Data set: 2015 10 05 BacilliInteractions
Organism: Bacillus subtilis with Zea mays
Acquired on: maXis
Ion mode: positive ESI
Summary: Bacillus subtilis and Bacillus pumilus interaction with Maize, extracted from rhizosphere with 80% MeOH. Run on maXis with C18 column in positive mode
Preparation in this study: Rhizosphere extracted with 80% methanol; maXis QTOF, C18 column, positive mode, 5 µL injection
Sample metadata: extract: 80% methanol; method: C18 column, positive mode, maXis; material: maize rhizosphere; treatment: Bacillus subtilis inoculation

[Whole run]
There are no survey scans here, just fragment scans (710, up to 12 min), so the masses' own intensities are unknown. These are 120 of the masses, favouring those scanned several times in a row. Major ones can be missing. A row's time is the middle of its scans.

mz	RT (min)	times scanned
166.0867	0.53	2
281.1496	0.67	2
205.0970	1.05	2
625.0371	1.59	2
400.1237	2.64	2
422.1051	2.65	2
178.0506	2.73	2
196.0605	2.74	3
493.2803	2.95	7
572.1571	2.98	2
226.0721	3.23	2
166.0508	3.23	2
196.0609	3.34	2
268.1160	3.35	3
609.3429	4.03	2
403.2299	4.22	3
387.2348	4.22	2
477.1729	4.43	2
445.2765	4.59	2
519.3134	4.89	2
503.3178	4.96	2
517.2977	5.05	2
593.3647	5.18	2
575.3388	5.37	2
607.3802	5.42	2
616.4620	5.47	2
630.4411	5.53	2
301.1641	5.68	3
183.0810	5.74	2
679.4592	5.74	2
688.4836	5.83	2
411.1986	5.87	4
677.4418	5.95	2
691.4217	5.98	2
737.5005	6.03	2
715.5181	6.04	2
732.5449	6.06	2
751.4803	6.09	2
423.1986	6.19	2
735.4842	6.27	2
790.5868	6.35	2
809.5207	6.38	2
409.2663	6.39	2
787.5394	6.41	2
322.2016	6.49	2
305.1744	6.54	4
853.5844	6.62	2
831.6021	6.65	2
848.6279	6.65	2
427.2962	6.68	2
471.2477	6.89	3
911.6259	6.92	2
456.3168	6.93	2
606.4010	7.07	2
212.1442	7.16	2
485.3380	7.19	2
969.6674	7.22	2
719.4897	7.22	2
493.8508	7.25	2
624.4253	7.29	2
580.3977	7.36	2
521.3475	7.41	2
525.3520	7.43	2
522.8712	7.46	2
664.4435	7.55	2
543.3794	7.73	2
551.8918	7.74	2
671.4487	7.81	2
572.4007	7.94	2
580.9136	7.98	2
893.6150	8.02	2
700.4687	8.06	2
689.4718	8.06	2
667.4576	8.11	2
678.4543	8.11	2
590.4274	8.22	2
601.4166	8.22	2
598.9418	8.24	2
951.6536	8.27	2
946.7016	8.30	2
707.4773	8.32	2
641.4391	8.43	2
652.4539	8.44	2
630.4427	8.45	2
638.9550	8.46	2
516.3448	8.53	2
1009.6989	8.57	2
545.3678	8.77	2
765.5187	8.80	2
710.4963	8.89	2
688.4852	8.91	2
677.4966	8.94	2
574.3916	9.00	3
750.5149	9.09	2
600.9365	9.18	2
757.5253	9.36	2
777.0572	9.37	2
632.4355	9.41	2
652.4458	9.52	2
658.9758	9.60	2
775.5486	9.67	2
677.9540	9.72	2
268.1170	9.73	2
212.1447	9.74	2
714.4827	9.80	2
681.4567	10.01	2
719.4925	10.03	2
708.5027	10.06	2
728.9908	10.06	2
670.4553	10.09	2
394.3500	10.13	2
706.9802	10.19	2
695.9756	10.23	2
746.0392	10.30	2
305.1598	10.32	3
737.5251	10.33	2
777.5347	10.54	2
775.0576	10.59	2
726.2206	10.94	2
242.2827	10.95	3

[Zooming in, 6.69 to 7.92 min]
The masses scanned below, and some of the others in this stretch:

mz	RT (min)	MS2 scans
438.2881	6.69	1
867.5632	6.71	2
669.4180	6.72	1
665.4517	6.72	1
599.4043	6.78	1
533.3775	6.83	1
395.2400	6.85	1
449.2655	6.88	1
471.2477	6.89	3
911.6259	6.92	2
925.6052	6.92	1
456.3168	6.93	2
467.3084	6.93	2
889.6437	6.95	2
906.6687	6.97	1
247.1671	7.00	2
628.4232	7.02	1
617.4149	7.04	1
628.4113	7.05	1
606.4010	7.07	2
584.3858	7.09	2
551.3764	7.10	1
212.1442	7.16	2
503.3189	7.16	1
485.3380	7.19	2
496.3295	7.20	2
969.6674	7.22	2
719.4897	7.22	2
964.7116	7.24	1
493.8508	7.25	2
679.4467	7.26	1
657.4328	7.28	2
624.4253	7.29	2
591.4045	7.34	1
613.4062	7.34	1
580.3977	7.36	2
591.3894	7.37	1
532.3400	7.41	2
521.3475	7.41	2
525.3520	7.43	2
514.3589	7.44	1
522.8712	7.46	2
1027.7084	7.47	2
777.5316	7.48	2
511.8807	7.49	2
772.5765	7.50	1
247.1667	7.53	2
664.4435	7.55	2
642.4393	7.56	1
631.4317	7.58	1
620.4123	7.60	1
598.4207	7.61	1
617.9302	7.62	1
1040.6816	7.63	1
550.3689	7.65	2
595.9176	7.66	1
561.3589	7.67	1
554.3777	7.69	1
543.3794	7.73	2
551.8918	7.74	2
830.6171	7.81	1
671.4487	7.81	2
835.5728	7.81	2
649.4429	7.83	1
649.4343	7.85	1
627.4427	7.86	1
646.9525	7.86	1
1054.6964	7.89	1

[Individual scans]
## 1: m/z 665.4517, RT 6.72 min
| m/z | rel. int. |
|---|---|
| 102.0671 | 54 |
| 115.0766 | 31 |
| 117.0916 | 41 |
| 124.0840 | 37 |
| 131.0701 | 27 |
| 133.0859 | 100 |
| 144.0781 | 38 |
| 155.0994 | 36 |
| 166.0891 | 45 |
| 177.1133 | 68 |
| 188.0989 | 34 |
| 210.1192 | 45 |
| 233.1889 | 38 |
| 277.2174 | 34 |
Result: Low-mass fragments fit 115.0766 C6H11O2+.

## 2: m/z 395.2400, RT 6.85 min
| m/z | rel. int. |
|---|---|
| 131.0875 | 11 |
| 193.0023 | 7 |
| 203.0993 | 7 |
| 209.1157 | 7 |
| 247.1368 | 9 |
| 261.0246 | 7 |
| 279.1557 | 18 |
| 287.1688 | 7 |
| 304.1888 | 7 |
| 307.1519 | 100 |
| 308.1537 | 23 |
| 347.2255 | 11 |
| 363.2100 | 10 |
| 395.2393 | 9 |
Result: Ion formula probably C20H36NaO6+.
Annotated peaks:
- 395.2393: C20H36NaO6+ (precursor)
- 307.1519: C15H24NaO5+ (loss of C5H12O)
- 279.1557: C14H24NaO4+
- 209.1157: C10H18NaO3+

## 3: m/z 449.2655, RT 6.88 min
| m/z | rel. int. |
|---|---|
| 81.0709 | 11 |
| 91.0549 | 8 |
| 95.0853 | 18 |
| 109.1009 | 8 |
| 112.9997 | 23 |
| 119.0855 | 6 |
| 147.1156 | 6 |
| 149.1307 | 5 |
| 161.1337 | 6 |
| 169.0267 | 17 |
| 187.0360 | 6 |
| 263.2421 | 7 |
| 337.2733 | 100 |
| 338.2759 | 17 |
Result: Ion C22H42O7P+, likely [M+H]+ of C22H41O7P; structure open.
Possible structures for C22H41O7P [M+H]+ (probability):
- CCCCCC=CCC=CCCCCCCCC(=O)OCC(O)COP(=O)(O)OC 0.44
- CCCCCC=CCC=CCCCCCCCC(=O)OC(CO)COP(=O)(O)OC (in silico) 0.05
- other 0.51
Annotated peaks:
- 337.2733: C21H37O3+
- 187.0360: C4H12O6P+
- 169.0267: C4H10O5P+
- 161.1337: C12H17+
- 119.0855: C9H11+
- 112.9997: CH6O4P+
- 109.1009: C8H13+
- 95.0853: C7H11+
- 91.0549: C7H7+
- 81.0709: C6H9+

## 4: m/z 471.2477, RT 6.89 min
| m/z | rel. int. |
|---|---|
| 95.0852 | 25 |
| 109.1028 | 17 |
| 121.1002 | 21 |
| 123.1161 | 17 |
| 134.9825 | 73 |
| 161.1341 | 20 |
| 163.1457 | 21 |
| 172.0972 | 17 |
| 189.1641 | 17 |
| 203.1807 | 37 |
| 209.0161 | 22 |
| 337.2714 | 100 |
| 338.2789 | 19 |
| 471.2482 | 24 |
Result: Elutes with scan 3, and the two masses fit one molecule, C22H41O7P, as [M+H]+ there and [M+Na]+ here. So this ion is probably C22H41NaO7P+.
Annotated peaks:
- 471.2482: C22H41NaO7P+ (precursor)
- 337.2714: C19H38NaO3+
- 203.1807: C15H23+
- 189.1641: C14H21+
- 161.1341: C12H17+
- 134.9825: CH5NaO4P+
- 123.1161: C9H15+
- 95.0852: C7H11+

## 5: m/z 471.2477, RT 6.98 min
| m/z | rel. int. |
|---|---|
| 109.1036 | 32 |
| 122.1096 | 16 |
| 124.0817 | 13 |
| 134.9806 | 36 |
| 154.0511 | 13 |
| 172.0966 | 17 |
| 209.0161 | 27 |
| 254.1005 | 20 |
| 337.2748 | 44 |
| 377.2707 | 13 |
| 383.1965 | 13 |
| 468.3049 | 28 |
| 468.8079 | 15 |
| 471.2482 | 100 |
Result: Elutes with scan 3, and together they fit one molecule, C22H41O7P, as [M+H]+ there and [M+Na]+ here. So this ion is probably C22H41NaO7P+.

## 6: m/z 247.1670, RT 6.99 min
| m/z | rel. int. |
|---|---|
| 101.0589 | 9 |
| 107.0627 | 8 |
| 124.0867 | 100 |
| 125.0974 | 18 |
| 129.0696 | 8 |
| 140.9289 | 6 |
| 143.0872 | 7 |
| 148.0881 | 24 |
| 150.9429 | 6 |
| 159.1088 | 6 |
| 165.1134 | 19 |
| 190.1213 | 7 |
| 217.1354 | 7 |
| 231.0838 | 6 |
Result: Ion formula probably C12H19N6+. This spectrum alone may not be enough to confirm it.
Annotated peaks:
- 165.1134: C8H13N4+ (loss of C4H6N2)
- 148.0881: C8H10N3+ (loss of C4H9N3)

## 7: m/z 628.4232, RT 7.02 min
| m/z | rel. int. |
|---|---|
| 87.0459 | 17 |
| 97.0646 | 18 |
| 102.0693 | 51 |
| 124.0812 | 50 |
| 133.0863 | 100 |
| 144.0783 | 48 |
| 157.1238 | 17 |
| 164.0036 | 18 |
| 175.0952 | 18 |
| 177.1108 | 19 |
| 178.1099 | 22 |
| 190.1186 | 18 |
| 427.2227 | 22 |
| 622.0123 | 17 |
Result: Low-mass fragments fit 157.1238 C9H17O2+.

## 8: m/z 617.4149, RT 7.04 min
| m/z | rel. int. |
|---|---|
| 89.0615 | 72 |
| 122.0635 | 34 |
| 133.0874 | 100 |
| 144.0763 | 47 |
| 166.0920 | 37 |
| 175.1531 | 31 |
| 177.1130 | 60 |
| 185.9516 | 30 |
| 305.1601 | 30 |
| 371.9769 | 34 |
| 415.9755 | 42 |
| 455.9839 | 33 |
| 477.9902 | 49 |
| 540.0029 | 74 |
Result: Not annotated.

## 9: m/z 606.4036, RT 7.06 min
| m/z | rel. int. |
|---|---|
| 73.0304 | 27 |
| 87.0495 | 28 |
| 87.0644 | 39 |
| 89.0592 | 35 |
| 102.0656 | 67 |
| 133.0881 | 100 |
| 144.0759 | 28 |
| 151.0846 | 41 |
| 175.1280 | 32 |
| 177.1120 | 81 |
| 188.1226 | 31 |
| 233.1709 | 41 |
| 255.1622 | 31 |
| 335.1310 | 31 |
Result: Ion formula probably C27H60NO13+. This spectrum alone may not be enough to confirm it.

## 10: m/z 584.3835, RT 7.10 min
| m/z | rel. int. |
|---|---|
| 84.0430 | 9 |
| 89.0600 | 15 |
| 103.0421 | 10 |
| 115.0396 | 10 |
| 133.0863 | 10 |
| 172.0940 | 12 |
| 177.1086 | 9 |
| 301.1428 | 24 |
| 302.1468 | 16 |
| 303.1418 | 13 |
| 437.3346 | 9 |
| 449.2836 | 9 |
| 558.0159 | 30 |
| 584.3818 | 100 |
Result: Low-mass fragments fit 115.0396 C5H7O3+, 89.0600 C4H9O2+. Possible markers: 89.0600 (polyethylene glycol unit).

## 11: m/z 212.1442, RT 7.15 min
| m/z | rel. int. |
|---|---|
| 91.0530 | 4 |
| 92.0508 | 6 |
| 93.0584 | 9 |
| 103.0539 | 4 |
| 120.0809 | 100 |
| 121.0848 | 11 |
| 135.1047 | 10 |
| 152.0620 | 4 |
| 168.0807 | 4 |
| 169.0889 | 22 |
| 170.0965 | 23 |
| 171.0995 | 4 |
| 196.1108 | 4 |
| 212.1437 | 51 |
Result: Ion C15H18N+, likely [M+H]+ of C15H17N; structure open.
Possible structures for C15H17N [M+H]+ (probability):
- N-phenyl-4-propan-2-ylaniline, CC(C)c1ccc(Nc2ccccc2)cc1 0.59
- other 0.41
Annotated peaks:
- 212.1437: C15H18N+ (precursor)
- 170.0965: C12H12N+ (loss of C3H6)
- 120.0809: C8H10N+ (loss of C7H8)
- 103.0539: C8H7+
- 92.0508: C6H6N+

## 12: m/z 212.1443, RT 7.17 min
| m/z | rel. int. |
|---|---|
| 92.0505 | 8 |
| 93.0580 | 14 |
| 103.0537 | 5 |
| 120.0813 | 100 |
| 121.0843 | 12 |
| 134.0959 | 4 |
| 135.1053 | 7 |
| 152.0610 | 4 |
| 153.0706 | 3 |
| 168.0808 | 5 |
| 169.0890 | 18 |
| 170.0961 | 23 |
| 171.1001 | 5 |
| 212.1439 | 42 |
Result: Ion C15H18N+, likely [M+H]+ of C15H17N; structure open. Likely class: Benzene and substituted derivatives.
Possible structures for C15H17N [M+H]+ (probability):
- N-phenyl-4-propan-2-ylaniline, CC(C)c1ccc(Nc2ccccc2)cc1 0.60
- other 0.40
Annotated peaks:
- 212.1439: C15H18N+ (precursor)
- 170.0961: C12H12N+ (loss of C3H6)
- 168.0808: C12H10N+ (loss of C3H8)
- 120.0813: C8H10N+ (loss of C7H8)
- 103.0537: C8H7+
- 92.0505: C6H6N+

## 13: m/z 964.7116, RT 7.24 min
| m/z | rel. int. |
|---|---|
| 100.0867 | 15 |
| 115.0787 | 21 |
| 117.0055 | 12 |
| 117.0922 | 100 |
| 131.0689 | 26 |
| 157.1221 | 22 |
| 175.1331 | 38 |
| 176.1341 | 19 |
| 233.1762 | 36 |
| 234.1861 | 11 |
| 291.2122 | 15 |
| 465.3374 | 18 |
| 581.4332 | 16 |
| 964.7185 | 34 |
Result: Low-mass fragments fit 117.0922 C6H13O2+.

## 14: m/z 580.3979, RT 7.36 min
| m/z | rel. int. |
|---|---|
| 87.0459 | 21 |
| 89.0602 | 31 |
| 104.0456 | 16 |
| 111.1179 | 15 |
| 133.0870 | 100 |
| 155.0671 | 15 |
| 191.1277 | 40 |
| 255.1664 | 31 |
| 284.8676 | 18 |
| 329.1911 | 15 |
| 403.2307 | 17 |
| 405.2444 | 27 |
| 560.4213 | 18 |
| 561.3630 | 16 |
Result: Low-mass fragments fit 111.1179 C8H15+, 89.0602 C4H9O2+. Possible markers: 89.0602 (polyethylene glycol unit).

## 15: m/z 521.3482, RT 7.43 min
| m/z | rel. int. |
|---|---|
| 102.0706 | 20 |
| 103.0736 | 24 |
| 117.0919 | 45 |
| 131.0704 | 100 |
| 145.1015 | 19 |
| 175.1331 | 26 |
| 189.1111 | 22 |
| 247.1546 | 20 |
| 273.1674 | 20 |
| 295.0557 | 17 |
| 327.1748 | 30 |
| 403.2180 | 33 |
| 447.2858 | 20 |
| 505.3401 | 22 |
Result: Low-mass fragments fit 145.1015 C11H13+.

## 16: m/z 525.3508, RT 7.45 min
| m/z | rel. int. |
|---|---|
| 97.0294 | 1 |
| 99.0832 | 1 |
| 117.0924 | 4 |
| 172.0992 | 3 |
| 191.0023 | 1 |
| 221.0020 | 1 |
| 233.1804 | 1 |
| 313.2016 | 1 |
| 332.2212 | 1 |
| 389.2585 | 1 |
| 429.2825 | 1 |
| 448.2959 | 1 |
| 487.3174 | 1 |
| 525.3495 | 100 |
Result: Low-mass fragments fit 117.0924 C6H13O2+, 97.0294 C5H5O2+.

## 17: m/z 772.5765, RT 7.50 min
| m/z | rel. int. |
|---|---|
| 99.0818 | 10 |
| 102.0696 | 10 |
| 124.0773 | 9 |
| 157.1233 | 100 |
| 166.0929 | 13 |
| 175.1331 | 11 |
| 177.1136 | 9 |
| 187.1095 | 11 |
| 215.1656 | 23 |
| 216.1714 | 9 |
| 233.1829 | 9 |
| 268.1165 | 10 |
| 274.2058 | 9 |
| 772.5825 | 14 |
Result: Low-mass fragments fit 157.1233 C9H17O2+, 99.0818 C6H11O+.

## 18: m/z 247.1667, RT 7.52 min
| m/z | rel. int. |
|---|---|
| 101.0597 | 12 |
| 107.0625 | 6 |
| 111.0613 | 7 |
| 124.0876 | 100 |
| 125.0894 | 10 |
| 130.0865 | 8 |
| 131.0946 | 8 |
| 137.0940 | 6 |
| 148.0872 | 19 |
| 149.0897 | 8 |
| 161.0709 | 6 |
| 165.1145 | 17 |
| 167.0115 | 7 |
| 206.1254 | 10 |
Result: Ion formula probably C12H19N6+. This spectrum alone may not be enough to confirm it.
Annotated peaks:
- 165.1145: C8H13N4+ (loss of C4H6N2)
- 148.0872: C8H10N3+ (loss of C4H9N3)

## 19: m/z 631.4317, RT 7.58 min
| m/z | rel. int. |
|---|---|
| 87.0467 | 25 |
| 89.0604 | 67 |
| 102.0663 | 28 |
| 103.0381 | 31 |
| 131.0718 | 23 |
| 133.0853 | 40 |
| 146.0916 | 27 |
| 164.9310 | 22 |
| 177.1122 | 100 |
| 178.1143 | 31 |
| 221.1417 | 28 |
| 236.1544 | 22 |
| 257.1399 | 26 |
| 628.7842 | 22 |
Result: Low-mass fragments fit 146.0916 C5H12N3O2+, 103.0381 C4H7O3+, 89.0604 C4H9O2+. Possible markers: 89.0604 (polyethylene glycol unit).

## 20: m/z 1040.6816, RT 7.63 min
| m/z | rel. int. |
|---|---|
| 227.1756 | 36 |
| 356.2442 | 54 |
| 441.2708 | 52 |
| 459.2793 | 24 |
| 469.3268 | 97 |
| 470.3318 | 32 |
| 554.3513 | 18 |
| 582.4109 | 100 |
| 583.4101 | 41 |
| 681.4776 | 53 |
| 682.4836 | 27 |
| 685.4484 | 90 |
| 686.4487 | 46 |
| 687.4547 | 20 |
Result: [M+H]+ of C52H93N7O14; a weak lead is CC(C)CCCCCCCCC(O)CC(=O)NC(CCC(=O)O)C(=O)NC(CC(C)C)C(=O)NC(CC(C)C)C(=O)NC(C(=O)NC(CC(=O)O)C(=O)NC(CC(C)C)C(=O)NC(CC(C)C)C(=O)O)C(C)C or something close to it.
Possible structures for C52H93N7O14 [M+H]+ (probability):
- CC(C)CCCCCCCCC(O)CC(=O)NC(CCC(=O)O)C(=O)NC(CC(C)C)C(=O)NC(CC(C)C)C(=O)NC(C(=O)NC(CC(=O)O)C(=O)NC(CC(C)C)C(=O)NC(CC(C)C)C(=O)O)C(C)C 0.10
- Gageostatin A, CCC(C)CCCCCCCC(O)CC(=O)NC(CCC(=O)O)C(=O)NC(CC(C)C)C(=O)NC(CC(C)C)C(=O)NC(C(=O)NC(CC(=O)O)C(=O)NC(CC(C)C)C(=O)NC(CC(C)C)C(=O)O)C(C)C 0.08
- CCCCCCCCCCCC(O)CC(=O)NC(CCC(=O)O)C(=O)NC(CC(C)C)C(=O)NC(CC(C)C)C(=O)NC(C(=O)NC(CC(=O)O)C(=O)NC(CC(C)C)C(=O)NC(CC(C)C)C(=O)O)C(C)C 0.07
- other 0.75
Annotated peaks:
- 227.1756: C12H23N2O2+

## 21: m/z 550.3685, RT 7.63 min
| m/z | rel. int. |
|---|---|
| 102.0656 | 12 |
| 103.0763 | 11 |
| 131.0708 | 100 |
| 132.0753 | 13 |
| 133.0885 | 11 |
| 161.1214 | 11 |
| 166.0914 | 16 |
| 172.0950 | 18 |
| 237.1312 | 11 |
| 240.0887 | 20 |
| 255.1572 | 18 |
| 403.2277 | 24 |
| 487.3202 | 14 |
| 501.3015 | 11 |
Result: Low-mass fragments fit 103.0763 C5H11O2+, 102.0656 C3H8N3O+.

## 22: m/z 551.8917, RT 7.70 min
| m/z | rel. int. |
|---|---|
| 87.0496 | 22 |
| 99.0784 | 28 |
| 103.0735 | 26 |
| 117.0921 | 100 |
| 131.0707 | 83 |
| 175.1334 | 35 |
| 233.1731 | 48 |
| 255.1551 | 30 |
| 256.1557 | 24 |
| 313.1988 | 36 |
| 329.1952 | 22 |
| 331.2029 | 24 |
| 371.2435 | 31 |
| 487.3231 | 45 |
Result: Low-mass fragments fit 117.0921 C6H13O2+.

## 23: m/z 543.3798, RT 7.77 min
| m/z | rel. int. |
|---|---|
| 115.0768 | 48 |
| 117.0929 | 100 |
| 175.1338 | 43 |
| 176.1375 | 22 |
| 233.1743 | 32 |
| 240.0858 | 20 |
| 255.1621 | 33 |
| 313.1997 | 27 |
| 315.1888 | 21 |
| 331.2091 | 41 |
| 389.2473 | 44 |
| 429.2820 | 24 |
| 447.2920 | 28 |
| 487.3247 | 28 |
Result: Low-mass fragments fit 115.0768 C6H11O2+.

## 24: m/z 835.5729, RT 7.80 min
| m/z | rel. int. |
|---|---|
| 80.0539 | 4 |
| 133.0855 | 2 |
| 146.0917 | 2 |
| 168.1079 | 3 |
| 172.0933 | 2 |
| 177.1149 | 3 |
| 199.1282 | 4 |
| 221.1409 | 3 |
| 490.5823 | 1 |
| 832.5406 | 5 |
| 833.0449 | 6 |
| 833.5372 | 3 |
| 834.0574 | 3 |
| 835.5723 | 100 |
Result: Low-mass fragments fit 146.0917 C5H12N3O2+.

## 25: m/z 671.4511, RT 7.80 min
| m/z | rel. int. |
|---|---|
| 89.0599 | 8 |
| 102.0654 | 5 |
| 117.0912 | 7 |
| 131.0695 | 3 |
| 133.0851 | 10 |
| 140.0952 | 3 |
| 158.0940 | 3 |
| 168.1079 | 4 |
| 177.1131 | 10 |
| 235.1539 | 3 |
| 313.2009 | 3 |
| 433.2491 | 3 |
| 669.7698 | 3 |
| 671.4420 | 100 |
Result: Low-mass fragments fit 102.0654 C3H8N3O+, 89.0599 C4H9O2+. Possible markers: 89.0599 (polyethylene glycol unit).

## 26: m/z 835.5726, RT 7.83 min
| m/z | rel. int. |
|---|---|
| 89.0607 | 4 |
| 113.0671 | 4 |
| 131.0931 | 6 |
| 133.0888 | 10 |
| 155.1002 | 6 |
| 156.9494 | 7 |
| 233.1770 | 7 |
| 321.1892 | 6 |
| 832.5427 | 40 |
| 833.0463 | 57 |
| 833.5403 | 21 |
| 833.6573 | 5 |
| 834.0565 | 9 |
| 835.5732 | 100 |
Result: Low-mass fragments fit 89.0607 C4H9O2+.

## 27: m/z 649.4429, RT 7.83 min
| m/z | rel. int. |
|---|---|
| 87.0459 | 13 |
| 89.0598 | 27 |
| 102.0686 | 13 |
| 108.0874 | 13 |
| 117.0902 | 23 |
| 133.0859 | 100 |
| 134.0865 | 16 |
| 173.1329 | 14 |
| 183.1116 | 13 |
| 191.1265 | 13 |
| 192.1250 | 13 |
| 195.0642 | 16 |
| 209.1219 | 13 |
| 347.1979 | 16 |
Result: Low-mass fragments fit 173.1329 C13H17+, 89.0598 C4H9O2+. Possible markers: 89.0598 (polyethylene glycol unit).

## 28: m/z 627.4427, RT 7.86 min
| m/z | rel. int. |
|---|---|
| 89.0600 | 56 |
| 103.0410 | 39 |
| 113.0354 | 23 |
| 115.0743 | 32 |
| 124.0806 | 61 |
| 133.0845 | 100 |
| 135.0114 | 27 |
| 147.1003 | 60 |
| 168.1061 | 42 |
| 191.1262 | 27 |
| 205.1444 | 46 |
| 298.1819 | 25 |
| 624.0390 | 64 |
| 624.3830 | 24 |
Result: Low-mass fragments fit 89.0600 C4H9O2+. Possible markers: 89.0600 (polyethylene glycol unit).

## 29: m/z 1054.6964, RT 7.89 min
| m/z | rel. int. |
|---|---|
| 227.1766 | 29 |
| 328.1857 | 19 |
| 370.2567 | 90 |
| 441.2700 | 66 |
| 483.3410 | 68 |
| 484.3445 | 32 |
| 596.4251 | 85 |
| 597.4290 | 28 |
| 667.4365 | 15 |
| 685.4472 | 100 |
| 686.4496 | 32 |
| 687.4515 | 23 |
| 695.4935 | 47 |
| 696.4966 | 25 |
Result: The ion is C53H96N7O14+.
Annotated peaks:
- 227.1766: C12H23N2O2+

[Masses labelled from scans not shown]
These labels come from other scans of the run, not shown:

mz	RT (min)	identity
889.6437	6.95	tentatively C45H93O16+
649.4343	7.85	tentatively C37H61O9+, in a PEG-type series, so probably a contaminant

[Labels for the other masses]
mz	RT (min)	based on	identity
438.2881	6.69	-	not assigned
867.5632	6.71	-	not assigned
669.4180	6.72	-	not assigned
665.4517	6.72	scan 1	not assigned
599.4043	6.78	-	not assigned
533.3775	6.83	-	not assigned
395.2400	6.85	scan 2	tentatively C20H36NaO6+
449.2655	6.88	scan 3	probably C22H41O7P [M+H]+
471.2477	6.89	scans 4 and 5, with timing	probably [M+Na]+ of the molecule that gives 449.2655 (C22H41O7P)
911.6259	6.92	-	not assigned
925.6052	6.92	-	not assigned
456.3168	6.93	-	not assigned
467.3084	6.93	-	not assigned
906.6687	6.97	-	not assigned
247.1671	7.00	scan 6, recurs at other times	tentatively C12H19N6+ (perhaps background, or a peak's tail)
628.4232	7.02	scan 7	not assigned
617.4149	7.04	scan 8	not assigned
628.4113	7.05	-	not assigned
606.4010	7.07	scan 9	tentatively C27H60NO13+
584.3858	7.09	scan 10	not assigned
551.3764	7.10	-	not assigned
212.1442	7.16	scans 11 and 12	probably C15H17N [M+H]+
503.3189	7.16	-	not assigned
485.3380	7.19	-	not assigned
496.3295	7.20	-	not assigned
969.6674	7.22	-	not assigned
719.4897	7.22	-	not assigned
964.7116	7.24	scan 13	not assigned
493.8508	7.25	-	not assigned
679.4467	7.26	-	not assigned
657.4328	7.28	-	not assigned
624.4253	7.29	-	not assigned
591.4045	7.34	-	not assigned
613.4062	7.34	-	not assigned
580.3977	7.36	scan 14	not assigned
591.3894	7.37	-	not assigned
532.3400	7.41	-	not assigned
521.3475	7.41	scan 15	not assigned
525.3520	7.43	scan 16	not assigned
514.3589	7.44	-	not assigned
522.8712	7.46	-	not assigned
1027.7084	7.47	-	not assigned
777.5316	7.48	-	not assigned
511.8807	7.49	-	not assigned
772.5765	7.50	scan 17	not assigned
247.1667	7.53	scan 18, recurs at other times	tentatively C12H19N6+ (perhaps background, or a peak's tail)
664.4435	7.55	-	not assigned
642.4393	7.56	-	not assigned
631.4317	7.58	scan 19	not assigned
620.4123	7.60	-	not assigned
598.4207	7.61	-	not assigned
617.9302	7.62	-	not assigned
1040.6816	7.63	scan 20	tentatively CC(C)CCCCCCCCC(O)CC(=O)NC(CCC(=O)O)C(=O)NC(CC(C)C)C(=O)NC(CC(C)C)C(=O)NC(C(=O)NC(CC(=O)O)C(=O)NC(CC(C)C)C(=O)NC(CC(C)C)C(=O)O)C(C)C or an isomer, C52H93N7O14 [M+H]+
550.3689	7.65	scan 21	not assigned
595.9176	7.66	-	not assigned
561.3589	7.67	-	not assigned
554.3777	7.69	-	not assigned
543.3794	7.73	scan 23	not assigned
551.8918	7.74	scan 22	not assigned
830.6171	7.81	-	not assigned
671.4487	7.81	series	probably an ethoxylated polymer, one of a series 44.026 Da apart in neutral mass
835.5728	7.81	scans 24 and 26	not assigned
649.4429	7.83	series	probably an ethoxylated polymer, one of a series 44.026 Da apart in neutral mass
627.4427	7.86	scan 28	not assigned
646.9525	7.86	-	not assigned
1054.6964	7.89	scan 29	C53H96N7O14+

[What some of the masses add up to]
- At 6.88 min, 2 masses probably come from one molecule, C22H41O7P: 449.2655 [M+H]+ and 471.2477 [M+Na]+.